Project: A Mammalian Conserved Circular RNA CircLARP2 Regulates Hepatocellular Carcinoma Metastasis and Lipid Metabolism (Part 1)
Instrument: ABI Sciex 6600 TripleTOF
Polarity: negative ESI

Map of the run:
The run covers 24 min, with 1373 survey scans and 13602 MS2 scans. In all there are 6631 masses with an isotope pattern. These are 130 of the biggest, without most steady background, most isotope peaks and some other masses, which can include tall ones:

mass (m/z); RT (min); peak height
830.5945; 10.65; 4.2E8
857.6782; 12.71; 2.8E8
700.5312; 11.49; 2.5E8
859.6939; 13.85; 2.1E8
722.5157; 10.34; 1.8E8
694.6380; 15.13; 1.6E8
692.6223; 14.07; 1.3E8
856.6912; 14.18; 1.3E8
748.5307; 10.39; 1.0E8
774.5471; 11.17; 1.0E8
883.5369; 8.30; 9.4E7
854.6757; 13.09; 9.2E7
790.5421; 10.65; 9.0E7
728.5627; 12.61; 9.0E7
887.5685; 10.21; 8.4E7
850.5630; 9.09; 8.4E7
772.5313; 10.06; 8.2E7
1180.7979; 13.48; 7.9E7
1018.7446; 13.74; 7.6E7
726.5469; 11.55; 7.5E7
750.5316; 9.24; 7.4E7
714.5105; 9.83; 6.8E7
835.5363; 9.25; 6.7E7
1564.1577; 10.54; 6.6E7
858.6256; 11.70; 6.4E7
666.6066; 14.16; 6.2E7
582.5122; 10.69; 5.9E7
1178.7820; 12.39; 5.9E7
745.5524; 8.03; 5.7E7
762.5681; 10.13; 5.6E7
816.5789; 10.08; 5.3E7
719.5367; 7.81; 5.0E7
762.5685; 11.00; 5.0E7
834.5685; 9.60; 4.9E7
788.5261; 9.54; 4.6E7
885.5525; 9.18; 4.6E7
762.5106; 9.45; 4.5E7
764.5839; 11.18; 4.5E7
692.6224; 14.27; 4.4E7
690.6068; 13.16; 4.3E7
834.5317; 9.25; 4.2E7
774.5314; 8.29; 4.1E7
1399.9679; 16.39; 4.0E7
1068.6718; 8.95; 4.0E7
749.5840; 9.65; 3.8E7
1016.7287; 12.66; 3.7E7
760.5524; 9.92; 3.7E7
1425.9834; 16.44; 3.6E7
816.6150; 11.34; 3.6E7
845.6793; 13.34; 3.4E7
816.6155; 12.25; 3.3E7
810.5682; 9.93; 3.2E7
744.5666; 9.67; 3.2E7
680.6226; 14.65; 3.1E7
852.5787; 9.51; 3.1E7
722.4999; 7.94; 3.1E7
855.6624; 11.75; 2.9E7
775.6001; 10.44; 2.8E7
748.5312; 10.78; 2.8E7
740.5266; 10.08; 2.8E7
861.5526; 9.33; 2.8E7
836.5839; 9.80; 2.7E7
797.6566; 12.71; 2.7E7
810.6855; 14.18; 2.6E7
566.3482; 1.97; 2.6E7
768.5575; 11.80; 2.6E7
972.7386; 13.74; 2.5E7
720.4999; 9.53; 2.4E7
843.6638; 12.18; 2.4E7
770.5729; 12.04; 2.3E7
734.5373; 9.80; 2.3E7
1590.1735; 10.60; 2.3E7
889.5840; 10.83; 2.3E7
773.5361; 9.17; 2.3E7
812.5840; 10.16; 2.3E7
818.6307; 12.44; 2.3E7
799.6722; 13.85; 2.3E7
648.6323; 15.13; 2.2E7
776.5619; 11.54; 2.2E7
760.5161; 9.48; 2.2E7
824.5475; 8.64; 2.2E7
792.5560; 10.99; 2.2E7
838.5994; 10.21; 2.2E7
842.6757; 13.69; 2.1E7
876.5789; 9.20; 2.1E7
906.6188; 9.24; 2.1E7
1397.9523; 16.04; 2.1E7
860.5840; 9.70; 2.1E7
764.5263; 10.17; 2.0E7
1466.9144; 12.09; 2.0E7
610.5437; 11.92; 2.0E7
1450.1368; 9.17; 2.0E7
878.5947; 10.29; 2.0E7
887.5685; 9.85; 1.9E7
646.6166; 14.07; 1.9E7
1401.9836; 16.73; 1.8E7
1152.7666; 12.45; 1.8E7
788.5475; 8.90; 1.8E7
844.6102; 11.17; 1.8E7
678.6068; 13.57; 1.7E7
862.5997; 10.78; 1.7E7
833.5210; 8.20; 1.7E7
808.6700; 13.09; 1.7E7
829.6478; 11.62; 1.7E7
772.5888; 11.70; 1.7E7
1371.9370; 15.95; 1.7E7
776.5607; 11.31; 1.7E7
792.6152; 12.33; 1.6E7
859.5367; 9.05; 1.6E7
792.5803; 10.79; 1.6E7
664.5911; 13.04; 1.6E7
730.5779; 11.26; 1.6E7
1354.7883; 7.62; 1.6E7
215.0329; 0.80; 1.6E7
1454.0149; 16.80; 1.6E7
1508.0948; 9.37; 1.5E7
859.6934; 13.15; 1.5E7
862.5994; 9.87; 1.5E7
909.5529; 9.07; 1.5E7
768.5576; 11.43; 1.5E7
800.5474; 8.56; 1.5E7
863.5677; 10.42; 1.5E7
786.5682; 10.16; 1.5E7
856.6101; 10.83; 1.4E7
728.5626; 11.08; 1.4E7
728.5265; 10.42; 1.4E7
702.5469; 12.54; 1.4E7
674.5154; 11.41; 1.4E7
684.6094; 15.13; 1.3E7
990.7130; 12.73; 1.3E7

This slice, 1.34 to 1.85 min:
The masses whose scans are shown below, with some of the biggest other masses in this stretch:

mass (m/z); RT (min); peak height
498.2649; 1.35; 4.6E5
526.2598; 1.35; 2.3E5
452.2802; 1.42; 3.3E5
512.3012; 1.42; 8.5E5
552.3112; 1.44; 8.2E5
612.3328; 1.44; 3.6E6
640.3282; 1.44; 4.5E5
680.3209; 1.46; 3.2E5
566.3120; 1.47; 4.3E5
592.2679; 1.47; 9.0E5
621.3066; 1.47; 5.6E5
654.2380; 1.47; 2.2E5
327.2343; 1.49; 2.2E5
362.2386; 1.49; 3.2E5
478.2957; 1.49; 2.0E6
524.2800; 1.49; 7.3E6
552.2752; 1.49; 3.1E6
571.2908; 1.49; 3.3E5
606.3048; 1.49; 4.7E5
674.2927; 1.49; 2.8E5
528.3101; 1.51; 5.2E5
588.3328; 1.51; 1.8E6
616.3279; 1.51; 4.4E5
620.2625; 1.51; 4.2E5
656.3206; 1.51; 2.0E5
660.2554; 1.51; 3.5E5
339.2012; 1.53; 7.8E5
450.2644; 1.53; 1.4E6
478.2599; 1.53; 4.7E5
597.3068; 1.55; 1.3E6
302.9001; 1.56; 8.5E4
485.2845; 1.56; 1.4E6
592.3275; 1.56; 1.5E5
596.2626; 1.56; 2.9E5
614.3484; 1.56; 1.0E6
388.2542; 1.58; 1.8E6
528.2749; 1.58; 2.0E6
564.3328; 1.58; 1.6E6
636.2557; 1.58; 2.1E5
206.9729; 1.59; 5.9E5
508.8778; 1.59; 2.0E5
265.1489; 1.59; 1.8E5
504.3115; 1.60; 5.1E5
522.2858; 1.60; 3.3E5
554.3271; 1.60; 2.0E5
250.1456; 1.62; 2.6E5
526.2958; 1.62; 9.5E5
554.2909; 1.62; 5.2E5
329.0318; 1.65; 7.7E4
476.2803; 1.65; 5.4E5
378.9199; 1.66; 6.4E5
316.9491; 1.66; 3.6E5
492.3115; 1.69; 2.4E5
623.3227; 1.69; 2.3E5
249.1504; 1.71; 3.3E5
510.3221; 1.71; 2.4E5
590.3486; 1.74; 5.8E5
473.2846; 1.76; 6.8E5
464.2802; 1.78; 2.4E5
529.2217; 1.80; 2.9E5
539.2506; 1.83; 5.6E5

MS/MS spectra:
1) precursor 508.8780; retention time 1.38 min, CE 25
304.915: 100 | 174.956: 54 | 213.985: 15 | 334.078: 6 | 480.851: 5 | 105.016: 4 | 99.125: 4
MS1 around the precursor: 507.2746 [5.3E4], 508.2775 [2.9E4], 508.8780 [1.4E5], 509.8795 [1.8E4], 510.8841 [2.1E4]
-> Likely inorganic or metal-containing ion.

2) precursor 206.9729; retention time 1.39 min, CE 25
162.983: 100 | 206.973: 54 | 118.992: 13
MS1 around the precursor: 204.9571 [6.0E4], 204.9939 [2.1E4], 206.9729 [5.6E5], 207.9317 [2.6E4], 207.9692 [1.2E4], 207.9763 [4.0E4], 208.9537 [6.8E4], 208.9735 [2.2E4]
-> Tentative composition C4F5O4-.
Chance of each structure for C4HF5O4 [M-H]-:
- 2,2,3,3-tetrafluoro-4-fluorooxy-4-oxobutanoic acid, O=C(O)C(F)(F)C(F)(F)C(=O)OF, p=6%
- O=C(O)OC(=O)C(F)(F)C(F)(F)F (in silico), p=5%
- other, p=89%
Assigned peaks:
- 118.992 C2F5- (loss of C2O4)
- 162.983 C3F5O2- (loss of CO2)
- 206.973 C4F5O4- (precursor)

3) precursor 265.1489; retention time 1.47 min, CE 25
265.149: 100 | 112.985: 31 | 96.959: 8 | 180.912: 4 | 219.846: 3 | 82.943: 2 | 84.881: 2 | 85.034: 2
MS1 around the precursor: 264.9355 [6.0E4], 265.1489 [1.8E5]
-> Tentative composition C12H25O4S-.

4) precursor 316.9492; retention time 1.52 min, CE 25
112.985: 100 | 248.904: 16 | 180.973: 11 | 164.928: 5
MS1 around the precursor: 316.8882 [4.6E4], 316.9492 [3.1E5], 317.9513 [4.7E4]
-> Likely inorganic or metal-containing ion.

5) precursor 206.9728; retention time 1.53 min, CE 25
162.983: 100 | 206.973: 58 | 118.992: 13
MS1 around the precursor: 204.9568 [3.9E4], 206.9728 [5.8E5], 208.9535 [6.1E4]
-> Likely inorganic or metal-containing ion. This scan alone may not settle the call.

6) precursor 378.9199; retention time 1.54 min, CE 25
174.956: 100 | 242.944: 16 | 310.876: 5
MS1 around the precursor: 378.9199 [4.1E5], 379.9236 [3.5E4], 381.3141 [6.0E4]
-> Likely inorganic or metal-containing ion.

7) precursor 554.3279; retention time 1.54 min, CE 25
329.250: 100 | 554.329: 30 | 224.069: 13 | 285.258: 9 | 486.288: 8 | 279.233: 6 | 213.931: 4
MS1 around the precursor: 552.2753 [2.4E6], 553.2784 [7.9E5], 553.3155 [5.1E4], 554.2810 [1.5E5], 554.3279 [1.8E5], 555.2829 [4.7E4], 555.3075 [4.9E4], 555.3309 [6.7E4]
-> C29H49NO7P-; most likely C29H50NO7P as [M-H]-. No structure assigned. Likely class: Glycerophospholipids.
Chance of each structure for C29H50NO7P [M-H]-:
- CCCCCC=CCC=CCC=CCC=CCC=CCCC(=O)OCC(O)COP(=O)(O)OCCN(C)C (in silico), p=19%
- other, p=81%
Assigned peaks:
- 224.069 C7H15NO5P-
- 279.233 C18H31O2-
- 329.250 C22H33O2-
- 554.329 C29H49NO7P- (precursor)

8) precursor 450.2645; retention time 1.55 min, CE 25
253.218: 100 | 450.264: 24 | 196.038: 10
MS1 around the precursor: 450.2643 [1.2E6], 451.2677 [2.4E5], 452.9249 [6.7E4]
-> A weak lead: LPE 16:1, C21H42NO7P, [M-H]-.
Assigned peaks:
- 196.038 C5H11NO5P-
- 253.218 C16H29O2- (loss of C5H12NO5P)
- 450.264 C21H41NO7P- (precursor)

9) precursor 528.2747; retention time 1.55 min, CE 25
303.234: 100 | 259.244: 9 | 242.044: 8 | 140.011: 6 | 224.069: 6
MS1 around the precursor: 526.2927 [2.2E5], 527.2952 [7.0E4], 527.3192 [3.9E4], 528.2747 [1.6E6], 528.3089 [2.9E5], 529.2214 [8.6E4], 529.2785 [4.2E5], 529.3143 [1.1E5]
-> C26H43NO8P-; most likely C26H44NO8P as [M-H]-. No structure assigned. Likely class: Glycerophospholipids.
Chance of each structure for C26H44NO8P [M-H]-:
- CCCCCC=CCC=CCC=CCC=CCCCC(=O)OC(COC=O)COP(=O)(O)OCCN (in silico), p=12%
- CCCCCC=CCC=CCC=CCC=CCCCC(=O)OCC(COP(=O)(O)OCCN)OC=O (in silico), p=6%
- other, p=82%
Assigned peaks:
- 140.011 C2H7NO4P-
- 224.069 C7H15NO5P-
- 242.044 C6H13NO7P-
- 259.244 C19H31-
- 303.234 C20H31O2-

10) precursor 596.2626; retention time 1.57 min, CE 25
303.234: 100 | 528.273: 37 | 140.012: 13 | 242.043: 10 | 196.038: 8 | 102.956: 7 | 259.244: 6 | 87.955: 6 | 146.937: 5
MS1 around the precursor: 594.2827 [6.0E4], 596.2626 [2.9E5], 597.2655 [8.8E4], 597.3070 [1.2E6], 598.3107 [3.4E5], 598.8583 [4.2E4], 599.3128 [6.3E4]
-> Comes out with scan 9, and together they fit one molecule, C26H44NO8P, as [M-H]- there and [M-H+HCOONa]- here. That would make the ion C27H44NNaO10P-.
Assigned peaks:
- 102.956 HNaO3P-
- 259.244 C19H31-
- 303.234 C20H31O2-

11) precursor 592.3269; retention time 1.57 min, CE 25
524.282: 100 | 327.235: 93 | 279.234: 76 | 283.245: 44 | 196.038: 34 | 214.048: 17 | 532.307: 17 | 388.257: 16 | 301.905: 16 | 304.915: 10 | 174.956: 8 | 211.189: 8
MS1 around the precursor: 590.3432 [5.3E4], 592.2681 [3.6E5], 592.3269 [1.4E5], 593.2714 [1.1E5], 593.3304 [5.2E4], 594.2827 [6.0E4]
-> Tentative composition C28H51NO10P-. This scan alone may not settle the call. The spectrum may be mixed.
Assigned peaks:
- 196.038 C5H11NO5P-
- 214.048 C9H10O6-•
- 279.234 C18H31O2-
- 283.245 C21H31-
- 532.307 C26H47NO8P- (loss of C2H4O2)

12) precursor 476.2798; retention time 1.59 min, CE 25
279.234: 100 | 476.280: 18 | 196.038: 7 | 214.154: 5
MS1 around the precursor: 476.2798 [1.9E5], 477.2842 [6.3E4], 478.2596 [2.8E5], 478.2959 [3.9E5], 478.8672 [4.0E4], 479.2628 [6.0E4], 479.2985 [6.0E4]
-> Level 3: LPE 18:2 | C23H44NO7P | [M-H]-.
Assigned peaks:
- 196.038 C5H11NO5P-
- 279.234 C18H31O2- (loss of C5H12NO5P)
- 476.280 C23H43NO7P- (precursor)

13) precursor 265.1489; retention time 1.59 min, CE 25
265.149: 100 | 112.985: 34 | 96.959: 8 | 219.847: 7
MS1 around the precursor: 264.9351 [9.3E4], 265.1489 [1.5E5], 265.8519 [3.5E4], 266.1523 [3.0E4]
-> Tentative composition C12H25O4S-.

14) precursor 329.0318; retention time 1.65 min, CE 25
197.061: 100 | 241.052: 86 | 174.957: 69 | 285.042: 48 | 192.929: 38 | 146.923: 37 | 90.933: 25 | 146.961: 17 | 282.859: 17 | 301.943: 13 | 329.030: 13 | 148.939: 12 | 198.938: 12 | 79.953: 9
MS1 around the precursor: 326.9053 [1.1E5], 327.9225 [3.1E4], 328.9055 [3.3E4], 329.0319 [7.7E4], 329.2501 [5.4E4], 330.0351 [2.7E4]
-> C16H9O8-; most likely C16H10O8 as [M-H]-. No structure assigned. The spectrum may be mixed.

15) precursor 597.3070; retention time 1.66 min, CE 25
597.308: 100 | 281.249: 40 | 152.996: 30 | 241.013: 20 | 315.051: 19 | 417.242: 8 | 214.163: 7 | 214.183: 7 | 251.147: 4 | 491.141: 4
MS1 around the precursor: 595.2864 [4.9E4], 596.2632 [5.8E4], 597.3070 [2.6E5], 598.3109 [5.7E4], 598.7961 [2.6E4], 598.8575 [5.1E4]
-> lysophosphatidylinositol; LPI 18:1; C27H51O12P; [M-H]-.
Assigned peaks:
- 152.996 C3H6O5P-
- 241.013 C6H10O8P-
- 281.249 C18H33O2-
- 417.242 C21H38O6P- (loss of C6H12O6)
- 597.308 C27H50O12P- (precursor)

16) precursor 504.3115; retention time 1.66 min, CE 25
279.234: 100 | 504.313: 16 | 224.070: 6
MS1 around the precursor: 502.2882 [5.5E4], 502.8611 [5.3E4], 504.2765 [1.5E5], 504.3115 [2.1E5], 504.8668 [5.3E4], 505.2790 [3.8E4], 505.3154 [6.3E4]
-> Ion formula C25H47NO7P-; adduct and structure open. Likely class: Glycerophospholipids.
Assigned peaks:
- 224.070 C7H15NO5P-
- 279.234 C18H31O2-
- 504.313 C25H47NO7P- (precursor)

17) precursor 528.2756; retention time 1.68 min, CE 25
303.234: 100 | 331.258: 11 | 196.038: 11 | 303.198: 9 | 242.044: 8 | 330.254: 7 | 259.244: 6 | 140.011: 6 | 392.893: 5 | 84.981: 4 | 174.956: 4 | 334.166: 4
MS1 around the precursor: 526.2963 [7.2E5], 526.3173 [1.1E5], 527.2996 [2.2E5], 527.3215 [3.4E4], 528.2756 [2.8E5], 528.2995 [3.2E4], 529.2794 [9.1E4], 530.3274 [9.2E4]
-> C26H43NO8P-; most likely C26H44NO8P as [M-H]-. No structure assigned. Likely class: Glycerophospholipids.
Chance of each structure for C26H44NO8P [M-H]-:
- CCCCCC=CCC=CCC=CCC=CCCCC(=O)OC(COC=O)COP(=O)(O)OCCN (in silico), p=12%
- CCCCCC=CCC=CCC=CCC=CCCCC(=O)OCC(COP(=O)(O)OCCN)OC=O (in silico), p=6%
- other, p=82%
Assigned peaks:
- 140.011 C2H7NO4P-
- 196.038 C5H11NO5P-
- 242.044 C6H13NO7P-
- 259.244 C19H31-
- 303.198 C19H27O3-
- 303.234 C20H31O2-

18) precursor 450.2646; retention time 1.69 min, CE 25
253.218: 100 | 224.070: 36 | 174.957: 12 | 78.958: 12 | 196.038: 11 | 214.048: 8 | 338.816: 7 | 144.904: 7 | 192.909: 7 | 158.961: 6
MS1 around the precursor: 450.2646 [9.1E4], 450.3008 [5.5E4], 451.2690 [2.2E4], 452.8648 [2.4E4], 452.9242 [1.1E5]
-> Level 3: LPE 16:1 | C21H42NO7P | [M-H]-.
Assigned peaks:
- 78.958 O3P-
- 196.038 C5H11NO5P-
- 214.048 C5H13NO6P-
- 224.070 C7H15NO5P-
- 253.218 C16H29O2- (loss of C5H12NO5P)

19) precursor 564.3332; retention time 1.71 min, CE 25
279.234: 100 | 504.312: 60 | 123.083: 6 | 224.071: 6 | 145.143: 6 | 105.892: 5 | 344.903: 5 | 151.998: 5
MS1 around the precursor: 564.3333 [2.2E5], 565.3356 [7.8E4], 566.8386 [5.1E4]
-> Fragments are those of a lysophosphatidylcholine. Mass fits LPC 18:2, C26H50NO7P, as [M+HCOO]-. Double-bond position and branching are not determined.
Assigned peaks:
- 123.083 C8H11O-
- 279.234 C18H31O2-
- 504.312 C25H47NO7P- (loss of C2H4O2)

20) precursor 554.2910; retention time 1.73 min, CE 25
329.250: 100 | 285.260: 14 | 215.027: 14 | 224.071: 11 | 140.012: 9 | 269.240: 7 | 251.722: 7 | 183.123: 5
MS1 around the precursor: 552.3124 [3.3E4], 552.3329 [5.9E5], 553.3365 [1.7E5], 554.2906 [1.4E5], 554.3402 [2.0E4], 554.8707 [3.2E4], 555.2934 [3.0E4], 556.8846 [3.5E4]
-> Tentative composition C28H45NO8P-.
Assigned peaks:
- 140.012 C2H7NO4P-
- 224.071 C7H15NO5P-
- 285.260 C21H33-
- 329.250 C22H33O2-

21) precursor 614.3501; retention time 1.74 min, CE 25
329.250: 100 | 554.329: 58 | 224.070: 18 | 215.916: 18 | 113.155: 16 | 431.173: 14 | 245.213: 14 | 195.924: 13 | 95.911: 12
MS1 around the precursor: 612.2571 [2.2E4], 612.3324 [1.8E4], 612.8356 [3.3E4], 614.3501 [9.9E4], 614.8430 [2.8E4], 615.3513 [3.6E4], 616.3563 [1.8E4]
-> Fragments are those of a lysophosphatidylcholine. Mass fits LPC 22:5, C30H52NO7P, as [M+HCOO]-.
Assigned peaks:
- 224.070 C7H15NO5P-
- 245.213 C14H29O3-
- 329.250 C22H33O2-
- 431.173 C19H30NO8P-•

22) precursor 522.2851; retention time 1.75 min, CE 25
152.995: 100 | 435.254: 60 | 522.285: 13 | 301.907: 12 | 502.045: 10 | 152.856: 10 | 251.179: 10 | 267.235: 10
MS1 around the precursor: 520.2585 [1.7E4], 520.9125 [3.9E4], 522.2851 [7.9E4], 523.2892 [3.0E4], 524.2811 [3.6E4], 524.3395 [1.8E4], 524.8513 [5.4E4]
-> Ion formula C24H45NO9P-; adduct and structure open. Likely class: Glycerophospholipids. This scan alone may not settle the call.
Assigned peaks:
- 152.995 C3H6O5P-
- 251.179 C12H28O3P-
- 267.235 C17H31O2-
- 435.254 C21H40O7P- (loss of C3H5NO2)
- 522.285 C24H45NO9P- (precursor)

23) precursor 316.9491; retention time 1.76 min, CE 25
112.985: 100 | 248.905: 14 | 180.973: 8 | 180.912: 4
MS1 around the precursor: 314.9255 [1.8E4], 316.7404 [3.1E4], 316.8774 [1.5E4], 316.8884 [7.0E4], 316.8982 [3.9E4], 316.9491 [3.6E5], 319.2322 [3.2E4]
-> Likely inorganic or metal-containing ion.

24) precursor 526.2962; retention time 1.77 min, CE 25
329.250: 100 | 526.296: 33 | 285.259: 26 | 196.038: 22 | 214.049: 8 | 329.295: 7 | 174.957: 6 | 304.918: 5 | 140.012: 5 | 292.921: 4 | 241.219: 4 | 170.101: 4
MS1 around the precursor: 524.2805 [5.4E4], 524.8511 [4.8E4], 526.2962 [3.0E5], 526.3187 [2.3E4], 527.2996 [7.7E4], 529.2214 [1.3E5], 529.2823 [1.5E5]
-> LPE 22:5, C27H46NO7P, [M-H]-; lysophosphatidylethanolamine by its class-specific fragments.
Assigned peaks:
- 140.012 C2H7NO4P-
- 196.038 C5H11NO5P-
- 214.049 C5H13NO6P-
- 285.259 C21H33-
- 329.250 C22H33O2- (loss of C5H12NO5P)
- 526.296 C27H45NO7P- (precursor)

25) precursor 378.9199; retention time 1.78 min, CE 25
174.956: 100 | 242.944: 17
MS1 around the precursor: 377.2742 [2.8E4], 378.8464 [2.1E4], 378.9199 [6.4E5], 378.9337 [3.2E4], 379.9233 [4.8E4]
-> Likely inorganic or metal-containing ion.

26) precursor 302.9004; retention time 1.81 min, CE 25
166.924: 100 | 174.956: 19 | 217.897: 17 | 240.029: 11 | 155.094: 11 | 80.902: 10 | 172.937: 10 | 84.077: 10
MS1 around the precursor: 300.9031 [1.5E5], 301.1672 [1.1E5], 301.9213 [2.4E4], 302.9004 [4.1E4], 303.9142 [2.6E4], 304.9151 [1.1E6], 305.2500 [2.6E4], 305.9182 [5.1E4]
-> Likely inorganic or metal-containing ion. This scan alone may not settle the call.

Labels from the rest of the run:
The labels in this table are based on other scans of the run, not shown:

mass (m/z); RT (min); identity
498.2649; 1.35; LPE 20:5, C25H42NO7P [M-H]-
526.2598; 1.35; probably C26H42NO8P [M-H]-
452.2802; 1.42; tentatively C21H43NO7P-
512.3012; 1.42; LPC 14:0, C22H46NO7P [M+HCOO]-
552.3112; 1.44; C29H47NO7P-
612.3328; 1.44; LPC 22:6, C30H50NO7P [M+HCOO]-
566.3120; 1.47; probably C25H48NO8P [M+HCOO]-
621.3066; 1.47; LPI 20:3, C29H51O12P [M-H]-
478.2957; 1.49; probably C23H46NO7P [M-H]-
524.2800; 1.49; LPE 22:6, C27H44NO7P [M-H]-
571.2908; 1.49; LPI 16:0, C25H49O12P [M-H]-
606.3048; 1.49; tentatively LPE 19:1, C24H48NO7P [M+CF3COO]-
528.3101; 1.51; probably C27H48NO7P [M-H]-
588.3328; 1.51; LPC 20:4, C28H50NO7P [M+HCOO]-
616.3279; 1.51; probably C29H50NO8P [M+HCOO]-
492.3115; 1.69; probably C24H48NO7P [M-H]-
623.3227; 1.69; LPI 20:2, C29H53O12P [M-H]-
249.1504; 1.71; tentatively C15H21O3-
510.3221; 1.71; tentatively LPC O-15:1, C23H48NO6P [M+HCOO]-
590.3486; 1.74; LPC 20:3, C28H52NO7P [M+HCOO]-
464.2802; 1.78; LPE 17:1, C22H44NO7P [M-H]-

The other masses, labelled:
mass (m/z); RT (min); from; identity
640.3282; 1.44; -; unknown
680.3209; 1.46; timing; probably [M+HCOO+HCOONa]- of the molecule that gives 612.3328 (LPC 22:6)
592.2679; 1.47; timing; probably [M-H+HCOONa]- of the molecule that gives 524.2800 (LPE 22:6)
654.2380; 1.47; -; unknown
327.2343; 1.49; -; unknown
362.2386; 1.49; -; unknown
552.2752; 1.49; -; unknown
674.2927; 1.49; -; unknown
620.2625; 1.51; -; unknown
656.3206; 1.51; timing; probably [M+HCOO+HCOONa]- of the molecule that gives 588.3328 (LPC 20:4)
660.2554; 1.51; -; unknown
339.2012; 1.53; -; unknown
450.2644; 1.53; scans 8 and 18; LPE 16:1, C21H42NO7P [M-H]-
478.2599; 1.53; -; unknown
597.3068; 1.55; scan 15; LPI 18:1, C27H51O12P [M-H]-
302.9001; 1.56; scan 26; probably an inorganic or metal-containing ion
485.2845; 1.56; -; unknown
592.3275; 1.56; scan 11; tentatively C28H51NO10P- (the spectrum may be mixed)
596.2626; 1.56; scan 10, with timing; probably [M-H+HCOONa]- of the molecule that gives 528.2749 (C26H44NO8P)
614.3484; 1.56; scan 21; LPC 22:5, C30H52NO7P [M+HCOO]-
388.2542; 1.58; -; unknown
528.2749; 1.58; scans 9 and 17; probably C26H44NO8P [M-H]-
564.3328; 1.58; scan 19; LPC 18:2, C26H50NO7P [M+HCOO]-
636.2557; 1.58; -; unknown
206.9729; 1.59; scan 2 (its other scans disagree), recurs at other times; tentatively C4F5O4- (perhaps background, or a peak's tail)
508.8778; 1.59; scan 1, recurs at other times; probably an inorganic or metal-containing ion (perhaps background, or a peak's tail)
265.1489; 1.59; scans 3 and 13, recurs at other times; tentatively C12H25O4S- (perhaps background, or a peak's tail)
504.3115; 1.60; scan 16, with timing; C25H47NO7P-, probably an in-source fragment of the molecule that gives 564.3328 (LPC 18:2)
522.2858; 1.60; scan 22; probably C24H45NO9P-
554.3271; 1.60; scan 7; probably C29H50NO7P [M-H]-
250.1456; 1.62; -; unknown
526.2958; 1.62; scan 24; LPE 22:5, C27H46NO7P [M-H]-
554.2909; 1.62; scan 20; tentatively C28H45NO8P-
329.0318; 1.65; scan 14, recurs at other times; probably C16H10O8 [M-H]- (the spectrum may be mixed) (perhaps background, or a peak's tail)
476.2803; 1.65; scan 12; LPE 18:2, C23H44NO7P [M-H]-
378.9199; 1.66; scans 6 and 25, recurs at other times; probably an inorganic or metal-containing ion (perhaps background, or a peak's tail)
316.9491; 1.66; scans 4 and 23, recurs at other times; probably an inorganic or metal-containing ion (perhaps background, or a peak's tail)
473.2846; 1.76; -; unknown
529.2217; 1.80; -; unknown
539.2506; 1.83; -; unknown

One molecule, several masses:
- At 1.44 min, 2 masses probably come from one molecule, LPC 22:6 (C30H50NO7P): 612.3328 [M+HCOO]- and 680.3209 [M+HCOO+HCOONa]-.
- At 1.49 min, 2 masses probably come from one molecule, LPE 22:6 (C27H44NO7P): 524.2800 [M-H]- and 592.2679 [M-H+HCOONa]-.
- At 1.51 min, 2 masses probably come from one molecule, LPC 20:4 (C28H50NO7P): 588.3328 [M+HCOO]- and 656.3206 [M+HCOO+HCOONa]-.
- At 1.58 min, 2 masses probably come from one molecule, LPC 18:2 (C26H50NO7P): 564.3328 [M+HCOO]- and 504.3115 fragment.
- At 1.58 min, 2 masses probably come from one molecule, C26H44NO8P: 528.2749 [M-H]- and 596.2626 [M-H+HCOONa]-.